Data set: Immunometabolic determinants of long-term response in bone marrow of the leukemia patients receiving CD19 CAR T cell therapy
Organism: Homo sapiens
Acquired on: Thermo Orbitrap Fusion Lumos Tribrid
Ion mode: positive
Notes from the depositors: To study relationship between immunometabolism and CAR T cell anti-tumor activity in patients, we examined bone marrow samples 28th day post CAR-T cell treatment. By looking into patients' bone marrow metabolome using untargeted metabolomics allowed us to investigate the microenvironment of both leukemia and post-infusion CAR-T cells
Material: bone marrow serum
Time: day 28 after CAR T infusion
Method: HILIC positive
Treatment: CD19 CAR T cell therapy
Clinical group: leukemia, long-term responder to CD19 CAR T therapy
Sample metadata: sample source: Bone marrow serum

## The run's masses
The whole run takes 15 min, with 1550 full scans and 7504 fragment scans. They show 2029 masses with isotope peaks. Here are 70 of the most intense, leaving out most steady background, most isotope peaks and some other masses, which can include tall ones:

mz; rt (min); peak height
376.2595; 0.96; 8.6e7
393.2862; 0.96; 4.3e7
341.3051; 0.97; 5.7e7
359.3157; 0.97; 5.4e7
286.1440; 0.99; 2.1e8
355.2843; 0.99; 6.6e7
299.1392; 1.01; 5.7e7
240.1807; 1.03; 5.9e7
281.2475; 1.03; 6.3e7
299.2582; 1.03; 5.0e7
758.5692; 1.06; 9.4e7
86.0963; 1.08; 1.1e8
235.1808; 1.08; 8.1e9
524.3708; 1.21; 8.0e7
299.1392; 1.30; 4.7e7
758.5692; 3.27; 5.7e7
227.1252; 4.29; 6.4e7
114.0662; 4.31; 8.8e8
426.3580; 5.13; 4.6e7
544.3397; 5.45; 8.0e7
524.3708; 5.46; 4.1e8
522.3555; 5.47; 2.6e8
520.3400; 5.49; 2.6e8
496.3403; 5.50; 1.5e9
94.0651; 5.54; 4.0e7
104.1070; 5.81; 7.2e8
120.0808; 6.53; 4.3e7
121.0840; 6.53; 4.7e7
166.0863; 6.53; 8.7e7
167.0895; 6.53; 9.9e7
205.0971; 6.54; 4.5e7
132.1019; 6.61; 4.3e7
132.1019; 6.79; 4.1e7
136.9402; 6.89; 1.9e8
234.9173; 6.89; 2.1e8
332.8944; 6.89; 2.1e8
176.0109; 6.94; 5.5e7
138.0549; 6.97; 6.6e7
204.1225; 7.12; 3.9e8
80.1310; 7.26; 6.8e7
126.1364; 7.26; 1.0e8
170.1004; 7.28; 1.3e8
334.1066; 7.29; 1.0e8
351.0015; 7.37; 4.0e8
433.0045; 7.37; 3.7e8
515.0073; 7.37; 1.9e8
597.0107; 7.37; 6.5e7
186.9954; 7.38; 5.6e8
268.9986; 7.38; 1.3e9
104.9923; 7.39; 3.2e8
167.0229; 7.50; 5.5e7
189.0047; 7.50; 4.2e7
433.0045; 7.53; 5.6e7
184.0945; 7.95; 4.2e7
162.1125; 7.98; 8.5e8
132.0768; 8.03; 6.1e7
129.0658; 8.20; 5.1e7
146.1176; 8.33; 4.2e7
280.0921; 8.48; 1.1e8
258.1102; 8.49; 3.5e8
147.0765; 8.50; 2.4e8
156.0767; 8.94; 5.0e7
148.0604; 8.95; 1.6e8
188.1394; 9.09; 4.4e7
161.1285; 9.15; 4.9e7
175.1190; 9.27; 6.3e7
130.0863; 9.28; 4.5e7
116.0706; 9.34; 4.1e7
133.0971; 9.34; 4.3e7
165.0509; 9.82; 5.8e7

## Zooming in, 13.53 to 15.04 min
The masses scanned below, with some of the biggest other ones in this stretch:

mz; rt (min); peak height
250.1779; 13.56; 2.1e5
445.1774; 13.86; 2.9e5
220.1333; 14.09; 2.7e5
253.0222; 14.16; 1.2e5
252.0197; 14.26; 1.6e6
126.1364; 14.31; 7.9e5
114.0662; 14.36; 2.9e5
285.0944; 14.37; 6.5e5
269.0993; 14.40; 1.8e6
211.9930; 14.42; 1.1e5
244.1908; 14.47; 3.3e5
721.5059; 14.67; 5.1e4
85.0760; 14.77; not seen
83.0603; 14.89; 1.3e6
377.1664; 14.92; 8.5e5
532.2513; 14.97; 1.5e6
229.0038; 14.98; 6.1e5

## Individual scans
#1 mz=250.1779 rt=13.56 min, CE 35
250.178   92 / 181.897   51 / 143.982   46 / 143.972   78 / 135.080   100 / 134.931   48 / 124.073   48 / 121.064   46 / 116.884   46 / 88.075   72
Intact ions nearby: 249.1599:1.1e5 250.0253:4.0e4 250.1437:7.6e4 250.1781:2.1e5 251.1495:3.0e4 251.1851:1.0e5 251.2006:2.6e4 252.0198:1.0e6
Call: Composition C13H25NNaO2+; not identified further. This ion alone may not settle the call.

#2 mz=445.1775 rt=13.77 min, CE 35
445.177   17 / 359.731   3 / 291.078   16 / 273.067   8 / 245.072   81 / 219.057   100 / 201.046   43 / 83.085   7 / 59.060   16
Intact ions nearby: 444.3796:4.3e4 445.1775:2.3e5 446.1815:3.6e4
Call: By mass alone: 83.085 C6H11+, 59.060 C2H7N2+. Formula: undetermined. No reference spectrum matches.

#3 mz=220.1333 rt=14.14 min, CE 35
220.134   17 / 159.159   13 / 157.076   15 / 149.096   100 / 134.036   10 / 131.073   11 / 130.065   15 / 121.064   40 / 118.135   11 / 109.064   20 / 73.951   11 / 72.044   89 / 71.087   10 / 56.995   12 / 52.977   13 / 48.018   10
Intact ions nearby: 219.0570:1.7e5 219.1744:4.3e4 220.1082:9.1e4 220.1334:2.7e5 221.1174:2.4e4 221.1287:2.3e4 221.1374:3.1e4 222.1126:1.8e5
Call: Tentative composition C13H18NO2+.
Peak formulas, by exact mass:
220.134 C13H18NO2+ precursor
149.096 C10H13O+
134.036 C8H6O2+•
131.073 C9H9N+•
130.065 C9H8N+
121.064 C8H9O+
109.064 C7H9O+
72.044 C3H6NO+

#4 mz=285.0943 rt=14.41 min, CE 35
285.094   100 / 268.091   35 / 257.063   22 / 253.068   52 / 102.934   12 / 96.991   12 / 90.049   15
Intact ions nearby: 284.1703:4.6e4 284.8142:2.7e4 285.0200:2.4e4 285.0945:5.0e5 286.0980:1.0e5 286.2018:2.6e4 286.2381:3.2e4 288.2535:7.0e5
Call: Precursor loses C2H4 to 257.063, CH4O to 253.068. Formula: undetermined. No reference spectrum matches.

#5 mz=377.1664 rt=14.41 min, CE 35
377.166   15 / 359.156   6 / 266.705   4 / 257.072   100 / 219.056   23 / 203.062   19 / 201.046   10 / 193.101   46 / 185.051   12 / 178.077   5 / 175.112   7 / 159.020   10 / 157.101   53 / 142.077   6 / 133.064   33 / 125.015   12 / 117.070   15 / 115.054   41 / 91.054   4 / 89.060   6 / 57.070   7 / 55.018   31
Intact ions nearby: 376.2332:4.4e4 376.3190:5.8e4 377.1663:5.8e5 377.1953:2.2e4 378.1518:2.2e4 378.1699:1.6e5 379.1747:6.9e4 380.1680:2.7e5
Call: Tentative composition C24H26O2P+.

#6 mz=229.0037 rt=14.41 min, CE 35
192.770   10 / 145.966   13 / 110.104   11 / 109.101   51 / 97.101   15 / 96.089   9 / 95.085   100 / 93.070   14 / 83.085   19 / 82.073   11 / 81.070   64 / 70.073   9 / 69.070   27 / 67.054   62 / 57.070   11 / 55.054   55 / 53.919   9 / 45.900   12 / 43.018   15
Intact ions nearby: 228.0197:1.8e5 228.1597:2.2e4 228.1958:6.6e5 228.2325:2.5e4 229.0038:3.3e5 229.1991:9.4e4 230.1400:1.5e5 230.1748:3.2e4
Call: Formula: undetermined. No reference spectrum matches.

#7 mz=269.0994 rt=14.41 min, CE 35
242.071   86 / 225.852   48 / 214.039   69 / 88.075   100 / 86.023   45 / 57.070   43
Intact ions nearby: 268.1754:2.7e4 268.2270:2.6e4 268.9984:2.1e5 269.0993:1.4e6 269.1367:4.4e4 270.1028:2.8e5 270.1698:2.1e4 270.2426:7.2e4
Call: Composition C17H17OS+; not identified further. A better scan would help confirm this. Some main peaks are unassigned, so the spectrum may be mixed.

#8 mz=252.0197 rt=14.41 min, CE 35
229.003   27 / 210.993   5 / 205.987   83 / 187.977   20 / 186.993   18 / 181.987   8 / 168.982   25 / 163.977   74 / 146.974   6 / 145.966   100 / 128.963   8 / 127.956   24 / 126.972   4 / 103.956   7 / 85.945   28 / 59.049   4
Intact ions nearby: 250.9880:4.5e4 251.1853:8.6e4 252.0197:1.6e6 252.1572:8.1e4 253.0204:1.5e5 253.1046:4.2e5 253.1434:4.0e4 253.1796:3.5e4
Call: Likely inorganic or metal-containing ion.

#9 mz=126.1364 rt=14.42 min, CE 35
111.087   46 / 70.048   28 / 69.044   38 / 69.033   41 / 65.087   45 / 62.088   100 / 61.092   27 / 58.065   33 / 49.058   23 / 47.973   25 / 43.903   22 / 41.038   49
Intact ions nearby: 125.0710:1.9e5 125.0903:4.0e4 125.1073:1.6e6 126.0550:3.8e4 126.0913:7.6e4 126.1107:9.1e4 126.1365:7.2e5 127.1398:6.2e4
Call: Formula: undetermined. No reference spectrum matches.

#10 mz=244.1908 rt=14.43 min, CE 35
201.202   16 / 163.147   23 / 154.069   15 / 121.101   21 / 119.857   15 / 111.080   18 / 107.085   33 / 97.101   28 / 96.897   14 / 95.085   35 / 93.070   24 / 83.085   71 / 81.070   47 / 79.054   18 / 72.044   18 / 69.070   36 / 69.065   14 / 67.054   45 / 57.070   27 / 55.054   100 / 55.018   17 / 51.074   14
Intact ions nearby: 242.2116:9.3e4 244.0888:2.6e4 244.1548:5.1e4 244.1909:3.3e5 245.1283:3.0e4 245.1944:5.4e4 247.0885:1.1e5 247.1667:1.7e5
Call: Ion C13H26NO3+, likely [M+H]+ of C13H25NO3; structure open.
Peak formulas, by exact mass:
163.147 C12H19+
121.101 C9H13+
111.080 C7H11O+
107.085 C8H11+
97.101 C7H13+
95.085 C7H11+
93.070 C7H9+
83.085 C6H11+
81.070 C6H9+
79.054 C6H7+
72.044 C3H6NO+
69.070 C5H9+
67.054 C5H7+
57.070 C4H9+
55.054 C4H7+
55.018 C3H3O+

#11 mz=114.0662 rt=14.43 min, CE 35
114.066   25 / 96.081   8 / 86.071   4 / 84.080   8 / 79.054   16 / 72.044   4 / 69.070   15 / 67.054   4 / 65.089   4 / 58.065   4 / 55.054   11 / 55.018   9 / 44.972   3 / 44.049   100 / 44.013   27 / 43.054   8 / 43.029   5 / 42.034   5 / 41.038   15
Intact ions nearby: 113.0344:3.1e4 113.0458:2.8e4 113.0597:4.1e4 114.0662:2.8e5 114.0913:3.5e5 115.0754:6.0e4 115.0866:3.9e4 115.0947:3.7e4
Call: Tentatively Creatinine, CN1CC(=O)NC1=N or a related isomer (C4H7N3O, [M+H]+). The spectrum may be mixed.
Peak formulas, by exact mass:
114.066 C4H8N3O+ precursor
86.071 C3H8N3+
72.044 C3H6NO+
55.018 C3H3O+
44.049 C2H6N+
44.013 CH2NO+
43.054 C3H7+
42.034 C2H4N+
41.038 C3H5+
Possible structures for C4H7N3O [M+H]+ (probability):
Creatinine, CN1CC(=O)NC1=N 0.32
other 0.68

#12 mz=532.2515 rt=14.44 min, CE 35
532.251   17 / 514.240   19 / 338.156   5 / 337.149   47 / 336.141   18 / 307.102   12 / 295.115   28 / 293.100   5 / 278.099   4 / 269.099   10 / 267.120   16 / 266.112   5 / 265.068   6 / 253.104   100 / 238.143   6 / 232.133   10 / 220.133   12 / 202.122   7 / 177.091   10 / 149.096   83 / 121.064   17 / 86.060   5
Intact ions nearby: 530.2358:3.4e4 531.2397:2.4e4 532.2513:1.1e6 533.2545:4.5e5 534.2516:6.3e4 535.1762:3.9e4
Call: Precursor loses H2O to 514.240. Formula candidates: C26H39NNaO9+ 0.82. Top candidate: [M+Na]+ of C26H39NO9. Assuming C26H39NNaO9+: assigned product ions: 514.240 C26H37NNaO8+, 338.156 C15H25NNaO6+, 337.149 C14H25O9+, 336.141 C15H23NNaO6+, 307.102 C12H19O9+, 295.115 C13H20NaO6+, 293.100 C13H18NaO6+, 278.099 C12H17NNaO5+, 269.099 C11H18NaO6+, 267.120 C12H20NaO5+, 265.068 C11H14NaO6+, 253.104 C11H18NaO5+, 238.143 C13H20NO3+, 232.133 C14H18NO2+, 220.133 C13H18NO2+, 202.122 C13H16NO+, 177.091 C11H13O2+, 149.096 C10H13O+, 121.064 C8H9O+, 86.060 C4H8NO+. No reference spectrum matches.

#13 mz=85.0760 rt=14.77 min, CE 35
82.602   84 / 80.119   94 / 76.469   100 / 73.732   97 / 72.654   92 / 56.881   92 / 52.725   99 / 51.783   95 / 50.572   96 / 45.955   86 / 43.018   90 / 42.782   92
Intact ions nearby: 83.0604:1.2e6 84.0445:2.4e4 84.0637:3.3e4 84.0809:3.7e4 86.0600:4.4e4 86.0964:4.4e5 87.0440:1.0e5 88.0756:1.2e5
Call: Composition C4H9N2+; not identified further. A better scan would help confirm this. Some main peaks are unassigned, so the spectrum may be mixed.

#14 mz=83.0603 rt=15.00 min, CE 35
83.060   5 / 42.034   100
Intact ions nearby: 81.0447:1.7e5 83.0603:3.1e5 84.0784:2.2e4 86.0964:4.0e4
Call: Composition C4H7N2+; not identified further. A better scan would help confirm this.
Peak formulas, by exact mass:
83.060 C4H7N2+ precursor
42.034 C2H4N+

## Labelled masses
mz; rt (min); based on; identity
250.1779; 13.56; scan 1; probably C13H25NNaO2+
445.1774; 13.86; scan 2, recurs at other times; not assigned (perhaps background, or a peak's tail)
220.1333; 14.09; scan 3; tentatively C13H18NO2+
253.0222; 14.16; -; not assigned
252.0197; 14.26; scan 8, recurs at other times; probably an inorganic or metal-containing ion (perhaps background, or a peak's tail)
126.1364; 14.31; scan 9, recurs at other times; not assigned (perhaps background, or a peak's tail)
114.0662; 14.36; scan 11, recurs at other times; tentatively Creatinine or an isomer, C4H7N3O [M+H]+ (the spectrum may be mixed) (perhaps background, or a peak's tail)
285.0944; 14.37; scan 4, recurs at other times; not assigned (perhaps background, or a peak's tail)
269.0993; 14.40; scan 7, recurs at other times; probably C17H17OS+ (the spectrum may be mixed) (perhaps background, or a peak's tail)
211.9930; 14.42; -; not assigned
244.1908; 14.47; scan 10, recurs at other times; probably C13H25NO3 [M+H]+ (perhaps background, or a peak's tail)
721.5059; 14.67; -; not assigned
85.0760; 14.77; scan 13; probably C4H9N2+ (the spectrum may be mixed) (not in the survey scan, so doubtful)
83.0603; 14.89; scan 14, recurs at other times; probably C4H7N2+ (perhaps background, or a peak's tail)
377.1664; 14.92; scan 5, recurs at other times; tentatively C24H26O2P+ (perhaps background, or a peak's tail)
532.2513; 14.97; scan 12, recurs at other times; not assigned (perhaps background, or a peak's tail)
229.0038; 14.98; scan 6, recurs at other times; not assigned (perhaps background, or a peak's tail)